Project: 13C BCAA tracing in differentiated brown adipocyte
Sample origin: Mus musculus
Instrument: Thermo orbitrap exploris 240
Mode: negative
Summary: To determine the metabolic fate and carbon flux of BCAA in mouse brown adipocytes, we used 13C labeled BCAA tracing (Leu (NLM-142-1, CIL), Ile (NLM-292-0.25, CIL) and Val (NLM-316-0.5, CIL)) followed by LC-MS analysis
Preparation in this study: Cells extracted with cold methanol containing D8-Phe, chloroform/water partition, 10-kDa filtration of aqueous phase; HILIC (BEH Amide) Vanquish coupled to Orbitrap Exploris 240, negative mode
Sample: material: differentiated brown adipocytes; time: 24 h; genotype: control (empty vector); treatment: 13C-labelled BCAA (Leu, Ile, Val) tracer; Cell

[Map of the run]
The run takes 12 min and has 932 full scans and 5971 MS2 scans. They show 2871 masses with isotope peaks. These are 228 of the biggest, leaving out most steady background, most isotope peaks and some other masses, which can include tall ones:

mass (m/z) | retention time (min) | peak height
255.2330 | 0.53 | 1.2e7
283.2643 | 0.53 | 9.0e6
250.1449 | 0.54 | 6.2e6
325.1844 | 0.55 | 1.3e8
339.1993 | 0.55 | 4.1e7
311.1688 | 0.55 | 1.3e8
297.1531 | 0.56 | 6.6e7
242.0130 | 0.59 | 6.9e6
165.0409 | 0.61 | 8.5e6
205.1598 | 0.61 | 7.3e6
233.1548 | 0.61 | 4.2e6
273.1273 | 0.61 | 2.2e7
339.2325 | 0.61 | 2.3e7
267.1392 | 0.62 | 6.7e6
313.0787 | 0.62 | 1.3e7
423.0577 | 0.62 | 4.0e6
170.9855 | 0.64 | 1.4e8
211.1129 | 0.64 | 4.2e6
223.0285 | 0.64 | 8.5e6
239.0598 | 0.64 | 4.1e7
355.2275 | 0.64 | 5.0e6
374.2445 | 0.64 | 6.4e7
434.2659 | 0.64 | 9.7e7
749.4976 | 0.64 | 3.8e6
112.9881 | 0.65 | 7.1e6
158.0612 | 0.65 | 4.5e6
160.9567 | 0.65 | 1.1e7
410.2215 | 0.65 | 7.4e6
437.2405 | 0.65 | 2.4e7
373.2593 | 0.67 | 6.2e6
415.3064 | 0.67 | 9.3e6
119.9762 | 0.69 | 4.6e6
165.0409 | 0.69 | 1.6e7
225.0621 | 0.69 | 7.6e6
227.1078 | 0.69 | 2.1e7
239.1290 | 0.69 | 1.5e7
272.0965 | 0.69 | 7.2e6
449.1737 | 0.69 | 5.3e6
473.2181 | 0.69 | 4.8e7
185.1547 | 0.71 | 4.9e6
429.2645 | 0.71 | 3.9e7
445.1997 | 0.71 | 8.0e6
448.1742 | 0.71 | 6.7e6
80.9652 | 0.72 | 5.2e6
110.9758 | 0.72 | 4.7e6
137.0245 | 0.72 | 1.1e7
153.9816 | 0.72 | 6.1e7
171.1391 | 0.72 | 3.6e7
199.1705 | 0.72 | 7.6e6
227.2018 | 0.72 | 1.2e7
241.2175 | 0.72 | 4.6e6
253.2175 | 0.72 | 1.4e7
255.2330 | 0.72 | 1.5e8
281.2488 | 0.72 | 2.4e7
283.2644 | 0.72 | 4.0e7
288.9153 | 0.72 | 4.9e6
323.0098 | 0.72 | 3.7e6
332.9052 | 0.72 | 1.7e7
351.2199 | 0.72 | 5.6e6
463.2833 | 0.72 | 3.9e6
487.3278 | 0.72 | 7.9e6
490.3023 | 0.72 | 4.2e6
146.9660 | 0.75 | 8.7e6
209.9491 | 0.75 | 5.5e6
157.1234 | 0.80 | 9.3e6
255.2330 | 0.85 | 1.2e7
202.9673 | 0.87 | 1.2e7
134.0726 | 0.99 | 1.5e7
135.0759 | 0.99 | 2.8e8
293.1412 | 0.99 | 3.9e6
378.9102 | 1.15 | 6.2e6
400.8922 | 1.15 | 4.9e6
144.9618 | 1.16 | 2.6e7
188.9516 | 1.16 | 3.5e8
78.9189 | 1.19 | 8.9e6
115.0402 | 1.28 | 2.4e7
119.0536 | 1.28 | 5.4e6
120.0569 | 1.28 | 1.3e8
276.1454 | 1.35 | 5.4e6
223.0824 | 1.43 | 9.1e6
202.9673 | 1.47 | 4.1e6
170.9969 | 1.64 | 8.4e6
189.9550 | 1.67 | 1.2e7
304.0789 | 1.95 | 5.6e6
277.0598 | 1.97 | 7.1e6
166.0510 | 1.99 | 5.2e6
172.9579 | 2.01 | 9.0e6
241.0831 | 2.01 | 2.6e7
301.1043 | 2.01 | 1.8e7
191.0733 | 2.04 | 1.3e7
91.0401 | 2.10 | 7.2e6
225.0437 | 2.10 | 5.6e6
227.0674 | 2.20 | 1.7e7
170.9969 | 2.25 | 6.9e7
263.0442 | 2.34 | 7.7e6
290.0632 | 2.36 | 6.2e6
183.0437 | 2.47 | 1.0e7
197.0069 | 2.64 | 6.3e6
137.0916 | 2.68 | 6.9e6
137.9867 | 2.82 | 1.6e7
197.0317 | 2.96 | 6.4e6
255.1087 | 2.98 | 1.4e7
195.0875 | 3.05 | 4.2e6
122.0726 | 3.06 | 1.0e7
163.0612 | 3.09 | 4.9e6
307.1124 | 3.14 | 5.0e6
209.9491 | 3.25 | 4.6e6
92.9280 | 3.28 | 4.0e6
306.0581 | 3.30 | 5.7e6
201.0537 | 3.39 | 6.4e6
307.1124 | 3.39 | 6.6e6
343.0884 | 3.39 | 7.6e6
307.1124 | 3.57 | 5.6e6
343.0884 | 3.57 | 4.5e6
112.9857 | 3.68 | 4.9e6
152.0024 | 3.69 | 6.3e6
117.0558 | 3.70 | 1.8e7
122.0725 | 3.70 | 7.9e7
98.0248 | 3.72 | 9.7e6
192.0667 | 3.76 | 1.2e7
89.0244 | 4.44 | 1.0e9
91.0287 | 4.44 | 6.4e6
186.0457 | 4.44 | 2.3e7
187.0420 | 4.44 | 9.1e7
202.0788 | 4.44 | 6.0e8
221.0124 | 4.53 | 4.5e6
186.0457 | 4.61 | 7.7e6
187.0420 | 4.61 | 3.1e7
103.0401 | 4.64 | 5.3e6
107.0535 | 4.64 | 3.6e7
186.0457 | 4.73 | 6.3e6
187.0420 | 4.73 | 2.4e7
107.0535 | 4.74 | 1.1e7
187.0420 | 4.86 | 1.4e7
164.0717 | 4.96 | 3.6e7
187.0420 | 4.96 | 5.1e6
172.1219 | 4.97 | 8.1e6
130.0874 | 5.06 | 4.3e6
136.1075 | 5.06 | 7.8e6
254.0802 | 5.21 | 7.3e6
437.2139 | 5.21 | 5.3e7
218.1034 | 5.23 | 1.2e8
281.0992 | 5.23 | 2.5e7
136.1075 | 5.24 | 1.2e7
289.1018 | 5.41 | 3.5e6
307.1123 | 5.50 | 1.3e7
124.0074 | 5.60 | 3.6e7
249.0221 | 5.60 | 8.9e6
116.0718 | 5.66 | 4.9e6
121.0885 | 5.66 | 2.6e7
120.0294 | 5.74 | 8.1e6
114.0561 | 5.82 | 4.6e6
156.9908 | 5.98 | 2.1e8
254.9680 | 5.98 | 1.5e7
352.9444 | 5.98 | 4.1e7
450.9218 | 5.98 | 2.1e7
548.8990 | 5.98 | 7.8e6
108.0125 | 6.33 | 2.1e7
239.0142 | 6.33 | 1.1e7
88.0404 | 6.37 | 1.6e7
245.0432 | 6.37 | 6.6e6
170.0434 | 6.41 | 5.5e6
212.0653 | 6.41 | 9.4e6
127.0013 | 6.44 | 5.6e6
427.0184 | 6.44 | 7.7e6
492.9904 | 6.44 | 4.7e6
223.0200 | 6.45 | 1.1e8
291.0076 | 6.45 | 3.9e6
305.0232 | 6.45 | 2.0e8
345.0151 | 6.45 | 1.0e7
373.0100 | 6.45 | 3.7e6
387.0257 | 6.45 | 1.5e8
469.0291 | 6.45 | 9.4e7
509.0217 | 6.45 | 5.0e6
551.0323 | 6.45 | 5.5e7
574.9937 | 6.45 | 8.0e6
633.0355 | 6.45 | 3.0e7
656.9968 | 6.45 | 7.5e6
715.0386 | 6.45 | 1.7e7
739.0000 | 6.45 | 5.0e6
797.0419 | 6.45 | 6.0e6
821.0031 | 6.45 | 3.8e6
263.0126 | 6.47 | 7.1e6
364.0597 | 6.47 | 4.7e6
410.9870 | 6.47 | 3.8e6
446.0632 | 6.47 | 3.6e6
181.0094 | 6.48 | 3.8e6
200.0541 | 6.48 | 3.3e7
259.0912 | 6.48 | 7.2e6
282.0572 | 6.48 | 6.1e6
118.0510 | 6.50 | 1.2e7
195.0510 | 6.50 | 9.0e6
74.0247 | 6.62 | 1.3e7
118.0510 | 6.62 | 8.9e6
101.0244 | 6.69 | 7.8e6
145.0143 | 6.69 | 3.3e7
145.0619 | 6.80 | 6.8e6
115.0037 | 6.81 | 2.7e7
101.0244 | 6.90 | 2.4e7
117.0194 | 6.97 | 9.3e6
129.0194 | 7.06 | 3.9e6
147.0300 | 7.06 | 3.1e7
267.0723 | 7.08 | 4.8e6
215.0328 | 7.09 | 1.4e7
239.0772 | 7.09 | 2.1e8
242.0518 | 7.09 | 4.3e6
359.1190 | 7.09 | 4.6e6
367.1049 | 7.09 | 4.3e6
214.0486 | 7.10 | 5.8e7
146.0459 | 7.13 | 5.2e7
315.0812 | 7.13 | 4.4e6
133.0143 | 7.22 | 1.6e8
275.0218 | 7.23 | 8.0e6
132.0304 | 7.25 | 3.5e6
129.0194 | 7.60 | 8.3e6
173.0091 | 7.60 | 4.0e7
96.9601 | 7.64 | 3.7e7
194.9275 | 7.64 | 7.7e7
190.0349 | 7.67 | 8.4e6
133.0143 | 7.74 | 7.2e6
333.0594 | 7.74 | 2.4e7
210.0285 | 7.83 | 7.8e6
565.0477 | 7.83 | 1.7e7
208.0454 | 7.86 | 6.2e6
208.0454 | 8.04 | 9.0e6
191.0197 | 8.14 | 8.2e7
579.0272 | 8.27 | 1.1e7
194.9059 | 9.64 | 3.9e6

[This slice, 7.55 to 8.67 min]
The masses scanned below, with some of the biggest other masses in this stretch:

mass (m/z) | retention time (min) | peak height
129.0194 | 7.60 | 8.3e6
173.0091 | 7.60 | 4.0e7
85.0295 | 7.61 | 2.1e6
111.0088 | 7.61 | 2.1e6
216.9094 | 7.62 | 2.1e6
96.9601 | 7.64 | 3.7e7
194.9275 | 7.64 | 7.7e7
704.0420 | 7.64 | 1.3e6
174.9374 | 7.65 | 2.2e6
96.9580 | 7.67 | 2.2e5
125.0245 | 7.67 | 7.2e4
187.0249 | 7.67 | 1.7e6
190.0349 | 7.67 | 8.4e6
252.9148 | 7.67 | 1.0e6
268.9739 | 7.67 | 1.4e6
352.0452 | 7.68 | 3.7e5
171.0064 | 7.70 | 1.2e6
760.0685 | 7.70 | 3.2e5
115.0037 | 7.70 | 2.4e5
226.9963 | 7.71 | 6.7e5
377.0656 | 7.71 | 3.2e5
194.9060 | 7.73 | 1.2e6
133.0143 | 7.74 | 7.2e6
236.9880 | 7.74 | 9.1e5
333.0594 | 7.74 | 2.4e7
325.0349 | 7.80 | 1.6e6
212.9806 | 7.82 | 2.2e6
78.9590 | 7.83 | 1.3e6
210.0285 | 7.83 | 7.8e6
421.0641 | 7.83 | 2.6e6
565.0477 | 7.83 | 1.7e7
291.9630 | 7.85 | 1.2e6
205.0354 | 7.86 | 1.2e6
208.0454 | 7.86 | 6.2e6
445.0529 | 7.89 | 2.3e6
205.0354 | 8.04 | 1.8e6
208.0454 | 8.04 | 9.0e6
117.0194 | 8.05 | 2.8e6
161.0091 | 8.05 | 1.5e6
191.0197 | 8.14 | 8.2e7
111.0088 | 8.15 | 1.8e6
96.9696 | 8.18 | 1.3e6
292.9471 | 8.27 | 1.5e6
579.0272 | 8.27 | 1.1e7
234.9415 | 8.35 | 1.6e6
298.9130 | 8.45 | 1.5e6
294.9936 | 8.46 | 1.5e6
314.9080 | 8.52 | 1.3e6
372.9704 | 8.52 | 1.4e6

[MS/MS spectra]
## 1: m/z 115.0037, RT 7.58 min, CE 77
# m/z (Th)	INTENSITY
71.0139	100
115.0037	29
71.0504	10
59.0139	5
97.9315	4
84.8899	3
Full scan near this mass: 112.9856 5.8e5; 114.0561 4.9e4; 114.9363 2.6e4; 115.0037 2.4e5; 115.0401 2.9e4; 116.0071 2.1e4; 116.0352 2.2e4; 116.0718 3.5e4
Tentatively Fumaric acid, O=C(O)C=CC(=O)O (C4H4O4, [M-H]-). (p = 0.66).
Assigned peaks:
- 59.0139: C2H3O2- (C2O2 lost)
- 71.0139: C3H3O2- (CO2 lost)
- 115.0037: precursor
Candidates for C4H4O4 [M-H]-, with the chance of each:
- Fumaric acid, O=C(O)C=CC(=O)O, p=0.66
- none of these, p=0.34

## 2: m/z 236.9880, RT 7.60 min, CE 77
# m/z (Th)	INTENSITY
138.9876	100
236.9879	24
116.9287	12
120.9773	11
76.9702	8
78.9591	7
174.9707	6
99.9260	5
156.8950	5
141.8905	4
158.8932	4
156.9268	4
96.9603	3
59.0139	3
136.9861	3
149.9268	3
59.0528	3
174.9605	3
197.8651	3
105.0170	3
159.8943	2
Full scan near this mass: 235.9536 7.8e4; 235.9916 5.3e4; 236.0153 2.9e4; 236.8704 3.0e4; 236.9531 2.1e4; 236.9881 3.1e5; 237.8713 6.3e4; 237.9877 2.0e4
Reads as inorganic or metal-containing ion. (p = 0.80)

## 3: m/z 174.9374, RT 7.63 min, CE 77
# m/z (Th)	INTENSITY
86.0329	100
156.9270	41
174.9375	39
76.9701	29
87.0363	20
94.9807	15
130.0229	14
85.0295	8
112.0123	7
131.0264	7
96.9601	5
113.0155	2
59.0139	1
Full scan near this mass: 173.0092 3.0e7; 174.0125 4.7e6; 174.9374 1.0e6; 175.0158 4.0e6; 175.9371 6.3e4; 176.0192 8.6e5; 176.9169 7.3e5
Reads as inorganic or metal-containing ion. A better scan would help confirm this. (p = 0.77) The spectrum may be mixed.

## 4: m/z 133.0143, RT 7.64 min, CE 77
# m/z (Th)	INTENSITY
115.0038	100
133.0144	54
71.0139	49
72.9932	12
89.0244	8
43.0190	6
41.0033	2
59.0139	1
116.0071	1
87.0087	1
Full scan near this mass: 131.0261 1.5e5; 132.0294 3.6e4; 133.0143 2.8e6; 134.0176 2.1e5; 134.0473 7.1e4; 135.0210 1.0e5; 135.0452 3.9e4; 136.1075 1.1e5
[M-H]- of Malic acid (C4H6O5); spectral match. O=C(O)CC(O)C(=O)O. Class: Organic acids and derivatives > Hydroxy acids and derivatives.
Assigned peaks:
- 41.0033: C2HO- (C2H4O4 lost)
- 43.0190: C2H3O- (C2H2O4 lost)
- 59.0139: C2H3O2- acetate or sugar cross-ring ion
- 71.0139: C3H3O2- (CH2O3 lost)
- 72.9932: C2HO3- (C2H4O2 lost)
- 87.0087: C3H3O3- (CH2O2 lost)
- 89.0244: C3H5O3- (CO2 lost)
- 115.0038: C4H3O4- (H2O lost)
- 133.0144: precursor

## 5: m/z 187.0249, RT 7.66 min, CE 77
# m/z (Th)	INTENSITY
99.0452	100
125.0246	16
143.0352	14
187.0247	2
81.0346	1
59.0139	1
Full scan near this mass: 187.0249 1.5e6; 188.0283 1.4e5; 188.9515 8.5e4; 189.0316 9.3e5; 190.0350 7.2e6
The ion is C7H7O6-. (p = 1.00).
Assigned peaks:
- 99.0452: C5H7O2- (C2O4 lost)
- 125.0246: C6H5O3- (CH2O3 lost)
- 143.0352: C6H7O4- (CO2 lost)
- 187.0247: precursor

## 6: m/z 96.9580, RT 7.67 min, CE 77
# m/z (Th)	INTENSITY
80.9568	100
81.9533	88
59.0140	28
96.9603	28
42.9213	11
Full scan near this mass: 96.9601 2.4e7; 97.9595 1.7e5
Reads as inorganic or metal-containing ion. (p = 0.65)

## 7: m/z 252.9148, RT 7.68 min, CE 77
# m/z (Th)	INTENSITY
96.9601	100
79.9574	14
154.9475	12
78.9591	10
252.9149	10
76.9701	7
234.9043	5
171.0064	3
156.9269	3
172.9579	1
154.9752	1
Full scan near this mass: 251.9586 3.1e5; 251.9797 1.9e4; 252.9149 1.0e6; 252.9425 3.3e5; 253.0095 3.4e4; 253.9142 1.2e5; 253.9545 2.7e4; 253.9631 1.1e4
Reads as inorganic or metal-containing ion. (p = 0.80)

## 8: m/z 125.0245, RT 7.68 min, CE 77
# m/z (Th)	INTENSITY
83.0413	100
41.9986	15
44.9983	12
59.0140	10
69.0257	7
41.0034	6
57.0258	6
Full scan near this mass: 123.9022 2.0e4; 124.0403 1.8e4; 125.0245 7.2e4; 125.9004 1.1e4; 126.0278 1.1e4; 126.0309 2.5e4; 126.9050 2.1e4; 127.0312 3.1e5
Appears at about the same time as scan 5, which has this ion among its fragments, so it may be a piece formed before the scan. Without that clue: Likely formula C6H6O3 ([M-H]-, ion C6H5O3-). Much of the strong signal is not assigned to this ion.

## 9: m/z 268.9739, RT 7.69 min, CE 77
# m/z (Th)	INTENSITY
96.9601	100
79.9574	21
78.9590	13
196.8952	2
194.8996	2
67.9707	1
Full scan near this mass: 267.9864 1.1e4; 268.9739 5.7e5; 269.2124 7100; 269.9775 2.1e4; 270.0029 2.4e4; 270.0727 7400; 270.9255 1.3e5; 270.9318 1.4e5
Reads as inorganic or metal-containing ion. (p = 0.80)

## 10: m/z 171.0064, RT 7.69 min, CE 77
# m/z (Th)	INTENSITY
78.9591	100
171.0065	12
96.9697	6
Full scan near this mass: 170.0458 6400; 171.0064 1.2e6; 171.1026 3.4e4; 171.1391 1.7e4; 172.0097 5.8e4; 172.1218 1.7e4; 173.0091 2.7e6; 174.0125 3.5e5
Tentatively Glycerol 3-phosphate, O=P(O)(O)OCC(O)CO (C3H9O6P, [M-H]-). (p = 0.53).
Assigned peaks:
- 78.9591: O3P- (C3H8O3 lost)
- 96.9697: H2O4P- (C3H6O2 lost)
- 171.0065: precursor
Candidates for C3H9O6P [M-H]-, with the chance of each:
- Glycerol 3-phosphate, O=P(O)(O)OCC(O)CO, p=0.53
- Glycerol 2-phosphate, O=P(O)(O)OC(CO)CO, p=0.23
- none of these, p=0.24

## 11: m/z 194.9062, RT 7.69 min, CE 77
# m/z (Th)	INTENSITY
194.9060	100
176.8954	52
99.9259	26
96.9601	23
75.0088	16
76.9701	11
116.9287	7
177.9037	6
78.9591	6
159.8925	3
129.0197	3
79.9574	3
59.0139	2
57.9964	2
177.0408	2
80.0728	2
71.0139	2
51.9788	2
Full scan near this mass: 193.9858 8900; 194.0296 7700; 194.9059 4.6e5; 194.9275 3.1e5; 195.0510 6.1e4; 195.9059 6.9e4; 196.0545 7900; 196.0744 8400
Reads as inorganic or metal-containing ion. (p = 0.80)

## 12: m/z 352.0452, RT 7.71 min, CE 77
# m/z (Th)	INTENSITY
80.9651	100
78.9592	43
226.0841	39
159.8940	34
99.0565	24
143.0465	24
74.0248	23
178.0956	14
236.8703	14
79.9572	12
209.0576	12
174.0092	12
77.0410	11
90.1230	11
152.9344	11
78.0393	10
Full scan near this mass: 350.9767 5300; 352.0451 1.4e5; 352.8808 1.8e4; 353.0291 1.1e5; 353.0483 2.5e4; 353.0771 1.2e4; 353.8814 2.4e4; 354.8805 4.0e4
Fragments with one fitting formula: 143.0465 C5H7N2O3-, 99.0565 C4H7N2O-, 74.0248 C2H4NO2-.

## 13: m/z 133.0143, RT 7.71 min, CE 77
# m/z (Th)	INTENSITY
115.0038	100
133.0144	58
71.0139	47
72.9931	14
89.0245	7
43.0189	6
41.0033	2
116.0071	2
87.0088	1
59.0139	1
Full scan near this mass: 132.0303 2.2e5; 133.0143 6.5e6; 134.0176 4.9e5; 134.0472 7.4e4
Level 2: Malic acid | C4H6O5 | [M-H]- | O=C(O)CC(O)C(=O)O Regioisomers cannot be ruled out by MS2. Class: Hydroxy acids and derivatives.
Assigned peaks:
- 41.0033: C2HO- (C2H4O4 lost)
- 43.0189: C2H3O- (C2H2O4 lost)
- 59.0139: C2H3O2- acetate or sugar cross-ring ion
- 71.0139: C3H3O2- (CH2O3 lost)
- 72.9931: C2HO3- (C2H4O2 lost)
- 87.0088: C3H3O3- (CH2O2 lost)
- 89.0245: C3H5O3- (CO2 lost)
- 115.0038: C4H3O4- (H2O lost)
- 133.0144: precursor

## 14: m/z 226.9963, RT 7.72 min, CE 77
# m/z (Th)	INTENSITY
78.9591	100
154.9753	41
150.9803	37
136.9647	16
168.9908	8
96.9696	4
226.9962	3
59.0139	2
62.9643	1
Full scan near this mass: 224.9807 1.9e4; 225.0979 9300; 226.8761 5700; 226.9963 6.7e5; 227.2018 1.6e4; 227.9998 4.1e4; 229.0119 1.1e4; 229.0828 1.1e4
Likely formula C5H9O8P ([M-H]-, ion C5H8O8P-). (p = 0.99).
Assigned peaks:
- 78.9591: O3P- (C5H8O5 lost)
- 96.9696: H2O4P- (C5H6O4 lost)
- 136.9647: C2H2O5P- (C3H6O3 lost)
- 150.9803: C3H4O5P- (C2H4O3 lost)
- 154.9753: C2H4O6P- (C3H4O2 lost)
- 168.9908: C3H6O6P- (C2H2O2 lost)
- 226.9962: precursor

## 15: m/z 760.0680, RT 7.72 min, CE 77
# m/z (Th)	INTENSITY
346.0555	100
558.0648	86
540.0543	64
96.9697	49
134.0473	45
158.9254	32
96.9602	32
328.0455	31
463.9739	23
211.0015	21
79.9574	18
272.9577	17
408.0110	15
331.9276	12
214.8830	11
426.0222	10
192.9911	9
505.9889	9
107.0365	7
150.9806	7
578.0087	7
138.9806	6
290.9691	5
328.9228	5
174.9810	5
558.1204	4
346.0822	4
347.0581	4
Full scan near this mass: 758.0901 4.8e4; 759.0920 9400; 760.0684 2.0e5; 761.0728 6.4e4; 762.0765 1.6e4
Fragments with one fitting formula: 134.0473 C5H4N5-, 107.0365 C4H3N4-.

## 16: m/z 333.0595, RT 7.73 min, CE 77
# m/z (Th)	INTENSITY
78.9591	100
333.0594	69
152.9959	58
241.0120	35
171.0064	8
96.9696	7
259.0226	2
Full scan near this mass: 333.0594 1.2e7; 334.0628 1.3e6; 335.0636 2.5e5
Likely formula C9H19O11P ([M-H]-, ion C9H18O11P-). (p = 0.99). Class: Glycerophospholipids.
Assigned peaks:
- 78.9591: O3P-
- 96.9696: H2O4P-
- 152.9959: C3H6O5P- (C6H12O6 lost)
- 171.0064: C3H8O6P- (C6H10O5 lost)
- 241.0120: C6H10O8P- (C3H8O3 lost)
- 333.0594: precursor
Candidates for C9H19O11P [M-H]-, with the chance of each:
- Glycerylphosphoinositol, O=P(O)(OCC(O)CO)OC1C(O)C(O)C(O)C(O)C1O, p=0.49
- O=P(O)(OCC(O)CO)OC1OC(CO)C(O)C(O)C1O, p=0.07
- O=P(O)(OC(CO)CO)OC1C(O)C(O)C(O)C(O)C1O (in silico), p=0.03
- none of these, p=0.41

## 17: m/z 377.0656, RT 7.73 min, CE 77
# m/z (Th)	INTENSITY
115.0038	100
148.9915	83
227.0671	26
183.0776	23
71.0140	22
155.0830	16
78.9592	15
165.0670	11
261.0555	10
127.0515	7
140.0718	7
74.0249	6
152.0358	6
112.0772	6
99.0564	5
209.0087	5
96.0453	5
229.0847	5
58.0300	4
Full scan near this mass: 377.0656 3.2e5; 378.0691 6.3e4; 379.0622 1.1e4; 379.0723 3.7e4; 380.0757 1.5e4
Best ion formula, uncertain: C13H17N2O9S-. (p = 0.51).
Assigned peaks:
- 58.0300: C2H4NO-
- 71.0140: C3H3O2-
- 74.0249: C2H4NO2-
- 96.0453: C5H6NO-
- 99.0564: C4H7N2O-
- 112.0772: C6H10NO-
- 115.0038: C4H3O4-
- 127.0515: C5H7N2O2-
- 140.0718: C7H10NO2-
- 148.9915: C4H5O4S-
- 152.0358: C7H6NO3-
- 155.0830: C7H11N2O2-
- 165.0670: C8H9N2O2-
- 183.0776: C8H11N2O3- (C5H6O6S lost)
- 209.0087: C9H5O6- (C4H12N2O3S lost)
- 227.0671: C9H11N2O5- (C4H6O4S lost)
- 261.0555: C9H13N2O5S- (C4H4O4 lost)

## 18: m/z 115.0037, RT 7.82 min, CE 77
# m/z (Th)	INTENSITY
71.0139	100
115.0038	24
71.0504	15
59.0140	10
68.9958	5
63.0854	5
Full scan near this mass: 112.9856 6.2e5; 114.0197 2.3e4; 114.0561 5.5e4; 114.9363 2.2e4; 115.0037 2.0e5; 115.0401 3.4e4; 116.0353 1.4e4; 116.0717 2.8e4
[M-H]- of C4H4O4; a weak lead is Fumaric acid, O=C(O)C=CC(=O)O or something close to it. (p = 0.66).
Assigned peaks:
- 59.0140: C2H3O2- (C2O2 lost)
- 71.0139: C3H3O2- (CO2 lost)
- 115.0038: precursor
Candidates for C4H4O4 [M-H]-, with the chance of each:
- Fumaric acid, O=C(O)C=CC(=O)O, p=0.33
- none of these, p=0.67

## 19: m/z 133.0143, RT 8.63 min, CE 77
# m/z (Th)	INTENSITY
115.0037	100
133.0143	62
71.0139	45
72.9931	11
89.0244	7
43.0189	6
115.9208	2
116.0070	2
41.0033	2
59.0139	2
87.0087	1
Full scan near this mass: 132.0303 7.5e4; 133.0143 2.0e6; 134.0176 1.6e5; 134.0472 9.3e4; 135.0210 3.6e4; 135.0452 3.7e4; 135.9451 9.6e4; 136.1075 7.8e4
C4H6O5, seen as [M-H]-. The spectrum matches Malic acid, O=C(O)CC(O)C(=O)O (MSI level 2). Class: Organic acids and derivatives > Hydroxy acids and derivatives.
Assigned peaks:
- 41.0033: C2HO- (C2H4O4 lost)
- 43.0189: C2H3O- (C2H2O4 lost)
- 59.0139: C2H3O2- acetate or sugar cross-ring ion
- 71.0139: C3H3O2- (CH2O3 lost)
- 72.9931: C2HO3- (C2H4O2 lost)
- 87.0087: C3H3O3- (CH2O2 lost)
- 89.0244: C3H5O3- (CO2 lost)
- 115.0037: C4H3O4- (H2O lost)
- 133.0143: precursor

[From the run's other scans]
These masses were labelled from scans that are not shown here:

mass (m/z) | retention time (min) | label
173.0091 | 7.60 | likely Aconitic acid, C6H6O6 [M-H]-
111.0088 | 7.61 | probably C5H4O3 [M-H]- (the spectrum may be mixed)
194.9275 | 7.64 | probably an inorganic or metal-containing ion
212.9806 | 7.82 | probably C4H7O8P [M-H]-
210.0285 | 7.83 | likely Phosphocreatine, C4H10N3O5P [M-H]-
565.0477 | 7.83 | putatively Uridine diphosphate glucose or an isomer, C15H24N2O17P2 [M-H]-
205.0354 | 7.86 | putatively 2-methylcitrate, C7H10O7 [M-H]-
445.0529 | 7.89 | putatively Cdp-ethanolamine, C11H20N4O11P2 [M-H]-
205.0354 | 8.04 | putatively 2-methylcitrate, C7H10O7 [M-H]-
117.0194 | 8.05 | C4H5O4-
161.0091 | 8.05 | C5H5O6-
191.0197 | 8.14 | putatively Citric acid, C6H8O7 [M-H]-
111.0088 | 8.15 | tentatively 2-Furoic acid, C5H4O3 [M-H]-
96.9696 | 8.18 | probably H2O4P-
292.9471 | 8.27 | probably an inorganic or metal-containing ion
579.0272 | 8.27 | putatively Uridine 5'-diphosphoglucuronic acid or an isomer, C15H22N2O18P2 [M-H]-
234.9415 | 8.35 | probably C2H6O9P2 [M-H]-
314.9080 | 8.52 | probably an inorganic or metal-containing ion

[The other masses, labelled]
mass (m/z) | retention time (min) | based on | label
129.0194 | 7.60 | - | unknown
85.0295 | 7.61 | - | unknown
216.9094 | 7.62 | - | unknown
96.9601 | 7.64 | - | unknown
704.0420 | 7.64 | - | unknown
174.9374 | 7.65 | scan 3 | probably an inorganic or metal-containing ion
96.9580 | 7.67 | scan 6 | probably an inorganic or metal-containing ion
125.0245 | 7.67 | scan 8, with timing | C6H5O3-, probably an in-source fragment of the molecule that gives 187.0249 (C7H7O6-)
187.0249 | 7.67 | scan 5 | C7H7O6-
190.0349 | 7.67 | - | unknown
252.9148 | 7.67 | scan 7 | probably an inorganic or metal-containing ion
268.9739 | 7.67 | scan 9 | probably an inorganic or metal-containing ion
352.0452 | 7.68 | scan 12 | unknown
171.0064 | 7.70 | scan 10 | tentatively Glycerol 3-phosphate, C3H9O6P [M-H]-
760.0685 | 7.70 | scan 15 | unknown
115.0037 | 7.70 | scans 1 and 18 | tentatively Fumaric acid, C4H4O4 [M-H]-
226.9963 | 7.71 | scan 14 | probably C5H9O8P [M-H]-
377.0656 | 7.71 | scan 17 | tentatively C13H17N2O9S-
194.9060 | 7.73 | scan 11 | probably an inorganic or metal-containing ion
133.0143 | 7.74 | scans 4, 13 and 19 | putatively Malic acid, C4H6O5 [M-H]-
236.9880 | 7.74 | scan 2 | probably an inorganic or metal-containing ion
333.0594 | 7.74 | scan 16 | probably C9H19O11P [M-H]-
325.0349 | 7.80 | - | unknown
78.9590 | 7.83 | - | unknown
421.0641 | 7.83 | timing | probably [2M-H]- of the molecule that gives 210.0285 (likely Phosphocreatine)
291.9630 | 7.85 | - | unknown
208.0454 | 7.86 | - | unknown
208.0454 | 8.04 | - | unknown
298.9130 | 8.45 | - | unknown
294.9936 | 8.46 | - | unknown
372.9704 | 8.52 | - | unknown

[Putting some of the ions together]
- At 7.83 min, 2 masses probably come from one molecule, likely Phosphocreatine (C4H10N3O5P): 210.0285 [M-H]- and 421.0641 [2M-H]-.